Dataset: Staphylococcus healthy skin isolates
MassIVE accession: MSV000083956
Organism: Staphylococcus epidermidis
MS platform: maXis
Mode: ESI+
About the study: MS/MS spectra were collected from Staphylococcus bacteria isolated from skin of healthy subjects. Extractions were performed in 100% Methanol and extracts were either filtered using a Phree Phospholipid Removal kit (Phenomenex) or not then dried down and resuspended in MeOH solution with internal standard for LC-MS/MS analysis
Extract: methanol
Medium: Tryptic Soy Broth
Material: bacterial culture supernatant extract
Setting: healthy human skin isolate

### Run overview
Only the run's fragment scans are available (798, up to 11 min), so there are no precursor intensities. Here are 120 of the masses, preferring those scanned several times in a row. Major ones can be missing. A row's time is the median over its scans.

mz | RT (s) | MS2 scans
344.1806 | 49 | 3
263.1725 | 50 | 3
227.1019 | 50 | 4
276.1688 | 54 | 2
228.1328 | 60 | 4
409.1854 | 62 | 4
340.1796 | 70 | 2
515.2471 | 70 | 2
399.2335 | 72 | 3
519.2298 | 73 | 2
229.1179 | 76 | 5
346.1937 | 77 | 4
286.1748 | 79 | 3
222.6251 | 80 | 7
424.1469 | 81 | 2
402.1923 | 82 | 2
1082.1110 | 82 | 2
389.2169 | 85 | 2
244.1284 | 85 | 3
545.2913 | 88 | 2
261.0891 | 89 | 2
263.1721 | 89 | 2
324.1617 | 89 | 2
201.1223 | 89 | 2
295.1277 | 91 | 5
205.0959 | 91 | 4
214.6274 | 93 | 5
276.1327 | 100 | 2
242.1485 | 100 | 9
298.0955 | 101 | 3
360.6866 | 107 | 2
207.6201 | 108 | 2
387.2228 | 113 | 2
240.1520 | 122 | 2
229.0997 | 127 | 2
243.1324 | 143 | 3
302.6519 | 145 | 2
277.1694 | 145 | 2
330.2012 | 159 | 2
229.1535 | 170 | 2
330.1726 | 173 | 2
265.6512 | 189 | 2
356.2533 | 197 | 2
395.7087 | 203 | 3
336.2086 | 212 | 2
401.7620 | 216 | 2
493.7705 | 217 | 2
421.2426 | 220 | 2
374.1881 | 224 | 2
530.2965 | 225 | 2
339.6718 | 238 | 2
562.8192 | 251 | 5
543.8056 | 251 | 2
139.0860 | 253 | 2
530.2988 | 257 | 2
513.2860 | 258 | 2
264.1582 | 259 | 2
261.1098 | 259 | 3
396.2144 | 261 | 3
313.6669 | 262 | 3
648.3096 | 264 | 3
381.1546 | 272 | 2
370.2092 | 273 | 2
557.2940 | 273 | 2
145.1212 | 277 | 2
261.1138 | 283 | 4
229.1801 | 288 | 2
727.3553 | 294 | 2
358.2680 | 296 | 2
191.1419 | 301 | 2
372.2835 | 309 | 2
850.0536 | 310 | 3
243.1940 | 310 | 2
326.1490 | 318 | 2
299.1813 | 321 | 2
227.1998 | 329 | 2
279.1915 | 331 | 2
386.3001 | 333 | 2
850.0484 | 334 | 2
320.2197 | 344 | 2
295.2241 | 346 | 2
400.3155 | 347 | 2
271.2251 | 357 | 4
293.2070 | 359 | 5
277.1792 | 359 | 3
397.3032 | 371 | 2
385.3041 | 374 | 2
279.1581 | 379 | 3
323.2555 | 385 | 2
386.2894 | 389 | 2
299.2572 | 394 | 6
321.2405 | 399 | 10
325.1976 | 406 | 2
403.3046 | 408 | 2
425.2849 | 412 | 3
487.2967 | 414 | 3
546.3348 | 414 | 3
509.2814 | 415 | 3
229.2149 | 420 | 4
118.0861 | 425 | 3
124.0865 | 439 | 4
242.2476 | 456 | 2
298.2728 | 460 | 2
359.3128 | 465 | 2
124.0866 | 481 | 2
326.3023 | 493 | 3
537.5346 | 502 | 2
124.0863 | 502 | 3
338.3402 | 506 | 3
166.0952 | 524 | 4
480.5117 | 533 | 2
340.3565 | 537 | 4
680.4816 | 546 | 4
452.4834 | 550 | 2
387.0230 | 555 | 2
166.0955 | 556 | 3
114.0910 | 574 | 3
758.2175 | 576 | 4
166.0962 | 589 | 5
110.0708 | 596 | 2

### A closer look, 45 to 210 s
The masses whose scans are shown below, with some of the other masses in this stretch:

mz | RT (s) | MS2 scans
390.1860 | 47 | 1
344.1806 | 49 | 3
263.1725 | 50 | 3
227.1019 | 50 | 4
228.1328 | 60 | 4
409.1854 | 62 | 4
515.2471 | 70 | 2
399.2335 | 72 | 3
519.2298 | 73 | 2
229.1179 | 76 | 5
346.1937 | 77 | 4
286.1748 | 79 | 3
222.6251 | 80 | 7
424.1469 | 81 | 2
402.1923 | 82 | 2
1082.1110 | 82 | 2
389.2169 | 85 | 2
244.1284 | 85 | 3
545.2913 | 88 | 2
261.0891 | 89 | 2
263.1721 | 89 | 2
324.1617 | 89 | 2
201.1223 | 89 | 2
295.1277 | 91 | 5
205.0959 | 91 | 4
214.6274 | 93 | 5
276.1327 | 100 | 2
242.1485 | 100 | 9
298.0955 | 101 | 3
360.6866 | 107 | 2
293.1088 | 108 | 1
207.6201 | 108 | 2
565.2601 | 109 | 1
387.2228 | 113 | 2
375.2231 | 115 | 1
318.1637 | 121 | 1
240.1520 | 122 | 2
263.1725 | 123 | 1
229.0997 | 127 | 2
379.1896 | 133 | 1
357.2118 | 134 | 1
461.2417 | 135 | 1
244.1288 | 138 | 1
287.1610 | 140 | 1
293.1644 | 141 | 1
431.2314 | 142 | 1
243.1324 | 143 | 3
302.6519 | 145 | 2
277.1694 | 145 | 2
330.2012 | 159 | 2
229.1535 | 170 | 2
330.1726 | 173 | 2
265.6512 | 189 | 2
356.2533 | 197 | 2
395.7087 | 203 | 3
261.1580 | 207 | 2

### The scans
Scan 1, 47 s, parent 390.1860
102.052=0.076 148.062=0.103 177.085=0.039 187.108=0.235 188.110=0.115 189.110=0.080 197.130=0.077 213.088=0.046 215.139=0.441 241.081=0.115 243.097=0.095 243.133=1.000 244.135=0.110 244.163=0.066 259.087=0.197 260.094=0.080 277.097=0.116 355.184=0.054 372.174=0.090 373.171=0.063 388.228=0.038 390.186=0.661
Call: C16H28N3O8+; most likely C16H27N3O8 as [M+H]+. No structure assigned. This scan alone may not settle the call. (p = 0.72).
Peak formulas, by exact mass: 390.186 C16H28N3O8+ (precursor); 372.174 C16H26N3O7+ loss of H2O; 260.094 C14H14NO4+; 244.163 C11H22N3O3+; 243.133 C11H19N2O4+; 243.097 C10H15N2O5+; 241.081 C10H13N2O5+; 215.139 C10H19N2O3+; 197.130 C10H17N2O2+; 187.108 C8H15N2O3+; 148.062 C5H10NO4+
Candidates for C16H27N3O8 [M+H]+, with the chance of each: Ile-Glu-Glu, CCC(C)C(N)C(=O)NC(CCC(=O)O)C(=O)NC(CCC(=O)O)C(=O)O, p=15%; Leu-Glu-Glu, CC(C)CC(N)C(=O)NC(CCC(=O)O)C(=O)NC(CCC(=O)O)C(=O)O, p=9%; other, p=76%

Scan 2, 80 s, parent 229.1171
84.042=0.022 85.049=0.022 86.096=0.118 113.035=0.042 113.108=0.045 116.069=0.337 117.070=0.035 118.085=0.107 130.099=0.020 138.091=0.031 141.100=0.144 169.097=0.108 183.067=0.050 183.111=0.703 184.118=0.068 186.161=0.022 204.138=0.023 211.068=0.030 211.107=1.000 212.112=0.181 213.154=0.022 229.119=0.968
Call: Ion formula C10H17N2O4+; adduct and structure open. Possibly formed in the source. (p = 1.00).
Peak formulas, by exact mass: 229.119 C10H17N2O4+ (precursor); 211.107 C10H15N2O3+ loss of H2O; 183.111 C9H15N2O2+ loss of CH2O2; 169.097 C8H13N2O2+ loss of C2H4O2; 141.100 C7H13N2O+ loss of C3H4O3; 118.085 C5H12NO2+; 116.069 C5H10NO2+; 113.108 C6H13N2+; 113.035 C4H5N2O2+; 86.096 C5H12N+

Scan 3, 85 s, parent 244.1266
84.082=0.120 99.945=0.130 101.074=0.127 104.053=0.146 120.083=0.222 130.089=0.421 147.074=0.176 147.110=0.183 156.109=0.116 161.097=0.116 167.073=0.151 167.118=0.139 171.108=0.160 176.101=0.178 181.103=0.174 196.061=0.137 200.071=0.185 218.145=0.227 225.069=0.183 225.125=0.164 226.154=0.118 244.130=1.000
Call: By mass alone: 84.082 C5H10N+. Possible markers: 84.082 (lysine or pipecolate immonium).

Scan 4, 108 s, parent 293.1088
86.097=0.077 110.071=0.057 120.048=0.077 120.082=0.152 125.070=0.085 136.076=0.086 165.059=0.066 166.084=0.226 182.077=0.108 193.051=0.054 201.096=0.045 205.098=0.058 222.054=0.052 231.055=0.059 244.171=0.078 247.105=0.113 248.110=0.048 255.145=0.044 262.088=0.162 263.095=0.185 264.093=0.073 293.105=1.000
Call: Mass differences fit CH2O2 to 247.105. By mass alone: 86.097 C5H12N+. Possible markers: 86.097 (leucine or isoleucine immonium).

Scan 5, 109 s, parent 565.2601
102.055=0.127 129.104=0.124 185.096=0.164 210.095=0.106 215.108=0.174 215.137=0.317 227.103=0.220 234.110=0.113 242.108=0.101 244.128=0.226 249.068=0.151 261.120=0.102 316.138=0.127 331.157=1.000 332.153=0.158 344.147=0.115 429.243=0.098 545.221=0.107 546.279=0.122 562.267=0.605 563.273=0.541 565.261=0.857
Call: C25H37N6O9+; most likely C25H36N6O9 as [M+H]+. No structure assigned. (p = 0.89). Class: Polypeptides. This scan alone may not settle the call.
Peak formulas, by exact mass: 565.261 C25H37N6O9+ (precursor); 261.120 C9H17N4O5+; 244.128 C10H18N3O4+; 242.108 C5H16N5O6+; 185.096 C13H13O+; 129.104 C6H13N2O+; 102.055 C4H8NO2+

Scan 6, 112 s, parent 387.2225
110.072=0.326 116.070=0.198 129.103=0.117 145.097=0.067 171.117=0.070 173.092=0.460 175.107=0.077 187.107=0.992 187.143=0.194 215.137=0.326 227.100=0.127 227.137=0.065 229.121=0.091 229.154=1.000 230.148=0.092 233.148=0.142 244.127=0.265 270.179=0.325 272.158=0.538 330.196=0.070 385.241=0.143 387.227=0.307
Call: C17H31N4O6+; most likely C17H30N4O6 as [M+H]+. No structure assigned. (p = 0.83).
Peak formulas, by exact mass: 387.227 C17H31N4O6+ (precursor); 272.158 C12H22N3O4+; 270.179 C13H24N3O3+; 244.127 C10H18N3O4+; 233.148 C10H21N2O4+; 230.148 C10H20N3O3+; 229.154 C11H21N2O3+; 229.121 C15H17O2+; 227.137 C11H19N2O3+; 215.137 C10H19N2O3+; 187.143 C9H19N2O2+; 187.107 C8H15N2O3+; 175.107 C7H15N2O3+; 173.092 C7H13N2O3+; 171.117 C13H15+; 145.097 C6H13N2O2+; 129.103 C6H13N2O+; 116.070 C5H10NO2+; 110.072 C5H8N3+

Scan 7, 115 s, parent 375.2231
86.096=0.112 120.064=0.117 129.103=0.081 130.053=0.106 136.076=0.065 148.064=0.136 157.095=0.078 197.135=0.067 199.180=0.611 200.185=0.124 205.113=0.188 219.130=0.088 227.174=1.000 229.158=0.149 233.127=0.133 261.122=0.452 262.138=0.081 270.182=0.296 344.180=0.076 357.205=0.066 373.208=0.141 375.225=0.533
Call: C16H31N4O6+; most likely C16H30N4O6 as [M+H]+. No structure assigned. (p = 0.90).
Peak formulas, by exact mass: 375.225 C16H31N4O6+ (precursor); 344.180 C15H26N3O6+ loss of CH5N; 270.182 C13H24N3O3+; 262.138 C10H20N3O5+; 261.122 C14H17N2O3+; 233.127 C13H17N2O2+; 227.174 C12H23N2O2+; 199.180 C11H23N2O+; 157.095 C7H13N2O2+; 136.076 C8H10NO+; 129.103 C6H13N2O+; 120.064 C4H10NO3+; 86.096 C5H12N+

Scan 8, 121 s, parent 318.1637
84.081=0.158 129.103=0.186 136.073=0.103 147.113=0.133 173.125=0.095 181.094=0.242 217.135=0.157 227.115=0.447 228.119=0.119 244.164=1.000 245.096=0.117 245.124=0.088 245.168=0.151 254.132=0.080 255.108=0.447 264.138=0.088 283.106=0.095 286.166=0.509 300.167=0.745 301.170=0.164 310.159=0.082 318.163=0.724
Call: C13H24N3O6+; most likely C13H23N3O6 as [M+H]+. No structure assigned. This scan alone may not settle the call. (p = 0.82).
Peak formulas, by exact mass: 318.163 C13H24N3O6+ (precursor); 254.132 C8H20N3O6+ loss of C5H4; 244.164 C11H22N3O3+ loss of C2H2O3; 147.113 C6H15N2O2+; 129.103 C6H13N2O+; 84.081 C5H10N+

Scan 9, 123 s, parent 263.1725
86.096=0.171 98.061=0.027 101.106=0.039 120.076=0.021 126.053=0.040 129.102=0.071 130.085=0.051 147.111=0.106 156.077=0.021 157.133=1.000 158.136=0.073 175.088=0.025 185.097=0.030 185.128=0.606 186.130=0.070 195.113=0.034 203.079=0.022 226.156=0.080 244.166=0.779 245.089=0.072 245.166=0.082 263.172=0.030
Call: Mass differences fit C6H6 to 185.128. By mass alone: 147.111 C6H15N2O2+, 86.096 C5H12N+. Possible markers: 86.096 (leucine or isoleucine immonium).

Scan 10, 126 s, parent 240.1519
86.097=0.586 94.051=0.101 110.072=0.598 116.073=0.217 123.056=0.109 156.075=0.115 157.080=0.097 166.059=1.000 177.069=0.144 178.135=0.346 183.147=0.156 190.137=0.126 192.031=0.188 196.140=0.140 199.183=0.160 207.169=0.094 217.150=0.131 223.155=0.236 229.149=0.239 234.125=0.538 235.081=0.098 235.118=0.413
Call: By mass alone: 86.097 C5H12N+. Possible markers: 86.097 (leucine or isoleucine immonium).

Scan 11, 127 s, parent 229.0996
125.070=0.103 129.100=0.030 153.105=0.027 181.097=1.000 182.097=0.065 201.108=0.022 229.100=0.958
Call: [M+H]+ of C10H16N2O2S; a weak lead is cyclo(methionylpropyl), CSCCC1NC(=O)C2CCCN2C1=O or something close to it. This scan alone may not settle the call. (p = 0.58).
Peak formulas, by exact mass: 229.100 C10H17N2O2S+ (precursor); 181.097 C9H13N2O2+ loss of CH4S; 125.070 C6H9N2O+

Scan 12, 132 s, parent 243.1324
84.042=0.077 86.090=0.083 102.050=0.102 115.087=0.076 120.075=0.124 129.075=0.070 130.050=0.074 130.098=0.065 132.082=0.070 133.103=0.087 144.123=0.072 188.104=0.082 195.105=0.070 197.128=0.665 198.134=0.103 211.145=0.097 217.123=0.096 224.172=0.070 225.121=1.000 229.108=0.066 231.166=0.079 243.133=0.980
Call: C11H19N2O4+; most likely C11H18N2O4 as [M+H]+. No structure assigned. This scan alone may not settle the call. (p = 0.91).
Peak formulas, by exact mass: 243.133 C11H19N2O4+ (precursor); 225.121 C11H17N2O3+ loss of H2O; 197.128 C10H17N2O2+ loss of CH2O2; 132.082 C9H10N+; 130.050 C5H8NO3+; 115.087 C5H11N2O+
Candidates for C11H18N2O4 [M+H]+, with the chance of each: Pyroglutamylleucine, CC(C)CC(NC(=O)C1CCC(=O)N1)C(=O)O, p=35%; PyroglutamylIsoleucine, CCC(C)C(NC(=O)C1CCC(=O)N1)C(=O)O, p=13%; other, p=52%

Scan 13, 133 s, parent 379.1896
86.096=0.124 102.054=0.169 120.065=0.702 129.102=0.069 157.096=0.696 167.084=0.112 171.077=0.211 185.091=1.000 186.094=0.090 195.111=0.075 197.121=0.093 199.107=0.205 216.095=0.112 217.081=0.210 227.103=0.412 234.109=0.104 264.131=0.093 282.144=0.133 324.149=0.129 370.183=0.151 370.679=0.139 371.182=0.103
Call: Tentative composition C16H28N4NaO5+. This ion alone may not settle the call. (p = 0.54).
Peak formulas, by exact mass: 129.102 C6H13N2O+; 120.065 C4H10NO3+; 102.054 C4H8NO2+; 86.096 C5H12N+

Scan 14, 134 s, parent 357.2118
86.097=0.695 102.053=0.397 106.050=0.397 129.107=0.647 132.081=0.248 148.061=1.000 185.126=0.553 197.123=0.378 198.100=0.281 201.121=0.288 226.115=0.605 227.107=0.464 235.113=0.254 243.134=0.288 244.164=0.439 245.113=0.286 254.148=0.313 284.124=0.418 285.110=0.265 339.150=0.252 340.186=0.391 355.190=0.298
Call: C16H29N4O5+; most likely C16H28N4O5 as [M+H]+. No structure assigned. This scan alone may not settle the call. (p = 0.85).
Peak formulas, by exact mass: 340.186 C16H26N3O5+ loss of NH3; 284.124 C12H18N3O5+ loss of C4H11N; 254.148 C12H20N3O3+; 245.113 C10H17N2O5+; 244.164 C11H22N3O3+; 243.134 C11H19N2O4+; 201.121 C9H17N2O3+; 197.123 C5H17N4O4+; 185.126 C9H17N2O2+; 148.061 C5H10NO4+; 132.081 C9H10N+; 106.050 C3H8NO3+; 86.097 C5H12N+
Candidates for C16H28N4O5 [M+H]+, with the chance of each: Pro-Gln-Ile, CCC(C)C(NC(=O)C(CCC(N)=O)NC(=O)C1CCCN1)C(=O)O, p=14%; other, p=86%

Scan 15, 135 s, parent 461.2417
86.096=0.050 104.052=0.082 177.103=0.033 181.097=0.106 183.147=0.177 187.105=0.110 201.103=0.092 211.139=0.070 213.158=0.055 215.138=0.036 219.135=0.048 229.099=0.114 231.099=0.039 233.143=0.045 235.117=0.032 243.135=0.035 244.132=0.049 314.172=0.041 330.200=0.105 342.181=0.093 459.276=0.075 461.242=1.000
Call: C20H37N4O6S+; most likely C20H36N4O6S as [M+H]+. No structure assigned. This scan alone may not settle the call. (p = 0.92).
Peak formulas, by exact mass: 461.242 C20H37N4O6S+ (precursor); 244.132 C15H18NO2+; 233.143 C9H21N4OS+; 219.135 C9H19N2O4+; 215.138 C10H19N2O3+; 213.158 C11H21N2O2+; 211.139 C6H19N4O4+; 183.147 C10H19N2O+; 181.097 C9H13N2O2+; 177.103 C10H13N2O+; 104.052 C4H10NS+; 86.096 C5H12N+
Candidates for C20H36N4O6S [M+H]+, with the chance of each: CSCCC(N)C(=O)N1CCCC1C(=O)NC(CC(C)C)C(=O)NC(C(=O)O)C(C)O (in silico), p=14%; CCC(C)C(NC(=O)C1CCCN1C(=O)C(N)CCSC)C(=O)NC(C(=O)O)C(C)O (in silico), p=5%; other, p=81%

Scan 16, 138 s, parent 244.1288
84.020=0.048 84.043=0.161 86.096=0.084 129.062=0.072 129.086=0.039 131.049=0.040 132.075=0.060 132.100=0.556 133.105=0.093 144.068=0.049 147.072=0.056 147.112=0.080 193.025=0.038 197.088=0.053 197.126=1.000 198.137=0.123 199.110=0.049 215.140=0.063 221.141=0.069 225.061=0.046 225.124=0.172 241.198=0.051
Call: Ion formula C10H18N3O4+; adduct and structure open.

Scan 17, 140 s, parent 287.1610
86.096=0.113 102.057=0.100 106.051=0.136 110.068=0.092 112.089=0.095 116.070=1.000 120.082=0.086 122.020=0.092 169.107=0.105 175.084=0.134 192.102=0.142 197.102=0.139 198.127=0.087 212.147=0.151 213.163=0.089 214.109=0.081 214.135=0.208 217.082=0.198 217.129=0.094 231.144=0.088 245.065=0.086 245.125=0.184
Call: By mass alone: 116.070 C5H10NO2+, 102.057 C4H8NO2+, 86.096 C5H12N+.

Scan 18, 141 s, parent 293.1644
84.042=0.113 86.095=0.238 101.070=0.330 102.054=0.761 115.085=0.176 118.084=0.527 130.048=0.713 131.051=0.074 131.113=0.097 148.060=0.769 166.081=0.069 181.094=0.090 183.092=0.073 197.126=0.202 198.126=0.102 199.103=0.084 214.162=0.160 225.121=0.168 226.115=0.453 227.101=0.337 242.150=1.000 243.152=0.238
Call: By mass alone: 118.084 C5H12NO2+, 115.085 C5H11N2O+, 102.054 C4H8NO2+, 101.070 C4H9N2O+, 86.095 C5H12N+. Possible markers: 86.095 (leucine or isoleucine immonium).

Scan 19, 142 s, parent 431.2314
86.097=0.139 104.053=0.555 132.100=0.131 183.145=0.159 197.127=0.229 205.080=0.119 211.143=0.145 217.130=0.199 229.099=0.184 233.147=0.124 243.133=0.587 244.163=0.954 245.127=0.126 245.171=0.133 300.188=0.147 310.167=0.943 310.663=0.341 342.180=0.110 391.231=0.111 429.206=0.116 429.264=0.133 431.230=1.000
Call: Tentative composition C19H35N4O5S+. This scan alone may not settle the call. (p = 0.70).
Peak formulas, by exact mass: 431.230 C19H35N4O5S+ (precursor); 300.188 C14H26N3O4+; 245.171 C12H25N2OS+; 245.127 C9H17N4O4+; 244.163 C11H22N3O3+; 243.133 C11H19N2O4+; 233.147 C10H21N2O4+; 217.130 C8H17N4O3+; 211.143 C11H19N2O2+; 197.127 C10H17N2O2+; 104.053 C4H10NS+; 86.097 C5H12N+
Candidates for C19H34N4O5S [M+H]+, with the chance of each: CCC(C)C(NC(=O)C(C)N)C(=O)N1CCCC1C(=O)NC(CCSC)C(=O)O, p=7%; CSCCC(NC(=O)C1CCCN1C(=O)C(CC(C)C)NC(=O)C(C)N)C(=O)O, p=3%; other, p=90%

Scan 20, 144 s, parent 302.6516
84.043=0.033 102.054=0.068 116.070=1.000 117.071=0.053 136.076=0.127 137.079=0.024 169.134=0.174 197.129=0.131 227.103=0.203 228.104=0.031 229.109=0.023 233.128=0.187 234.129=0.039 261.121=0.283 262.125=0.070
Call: By mass alone: 102.054 C4H8NO2+.

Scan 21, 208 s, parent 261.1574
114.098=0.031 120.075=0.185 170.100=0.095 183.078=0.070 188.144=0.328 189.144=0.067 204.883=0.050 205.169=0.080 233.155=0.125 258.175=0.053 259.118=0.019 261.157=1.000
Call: Tentative composition C15H21N2O2+. This scan alone may not settle the call.

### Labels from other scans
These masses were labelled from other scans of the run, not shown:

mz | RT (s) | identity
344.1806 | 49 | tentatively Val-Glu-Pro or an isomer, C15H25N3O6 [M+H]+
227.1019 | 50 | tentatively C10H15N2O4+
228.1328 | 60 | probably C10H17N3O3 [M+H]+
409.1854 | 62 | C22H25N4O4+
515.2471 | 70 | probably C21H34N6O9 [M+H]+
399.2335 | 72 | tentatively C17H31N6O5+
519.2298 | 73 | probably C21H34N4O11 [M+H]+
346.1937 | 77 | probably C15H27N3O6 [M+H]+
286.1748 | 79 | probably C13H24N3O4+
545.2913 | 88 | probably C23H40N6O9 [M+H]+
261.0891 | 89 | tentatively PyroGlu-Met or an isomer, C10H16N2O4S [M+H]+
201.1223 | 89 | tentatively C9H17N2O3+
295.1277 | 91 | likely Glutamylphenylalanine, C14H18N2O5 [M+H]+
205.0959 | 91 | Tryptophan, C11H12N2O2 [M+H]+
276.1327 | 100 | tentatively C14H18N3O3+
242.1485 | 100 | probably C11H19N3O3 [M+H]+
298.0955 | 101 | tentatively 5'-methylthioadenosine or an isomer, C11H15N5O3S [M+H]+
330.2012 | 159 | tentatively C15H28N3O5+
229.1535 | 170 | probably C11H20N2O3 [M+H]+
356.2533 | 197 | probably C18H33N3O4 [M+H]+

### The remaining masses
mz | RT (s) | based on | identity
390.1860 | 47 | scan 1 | probably C16H27N3O8 [M+H]+
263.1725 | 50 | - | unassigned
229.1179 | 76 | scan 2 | C10H17N2O4+
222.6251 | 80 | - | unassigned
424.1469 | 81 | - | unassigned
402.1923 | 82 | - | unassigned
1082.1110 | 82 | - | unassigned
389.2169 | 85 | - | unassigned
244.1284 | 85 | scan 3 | unassigned
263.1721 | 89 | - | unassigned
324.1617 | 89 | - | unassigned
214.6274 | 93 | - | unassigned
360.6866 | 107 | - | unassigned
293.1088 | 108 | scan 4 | unassigned
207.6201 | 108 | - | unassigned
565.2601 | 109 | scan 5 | probably C25H36N6O9 [M+H]+
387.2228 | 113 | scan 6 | probably C17H30N4O6 [M+H]+
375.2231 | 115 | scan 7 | probably C16H30N4O6 [M+H]+
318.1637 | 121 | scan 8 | probably C13H23N3O6 [M+H]+
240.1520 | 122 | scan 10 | unassigned
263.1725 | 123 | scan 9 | unassigned
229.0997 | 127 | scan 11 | tentatively cyclo(methionylpropyl) or an isomer, C10H16N2O2S [M+H]+
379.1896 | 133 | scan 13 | tentatively C16H28N4NaO5+
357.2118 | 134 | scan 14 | probably C16H28N4O5 [M+H]+
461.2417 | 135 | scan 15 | probably C20H36N4O6S [M+H]+
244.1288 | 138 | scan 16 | probably C10H18N3O4+
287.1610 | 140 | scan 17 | unassigned
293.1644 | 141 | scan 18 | unassigned
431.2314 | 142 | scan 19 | tentatively C19H35N4O5S+
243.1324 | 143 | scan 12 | probably C11H18N2O4 [M+H]+
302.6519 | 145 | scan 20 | unassigned
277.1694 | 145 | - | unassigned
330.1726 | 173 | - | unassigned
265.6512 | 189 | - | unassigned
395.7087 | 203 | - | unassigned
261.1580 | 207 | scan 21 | tentatively C15H21N2O2+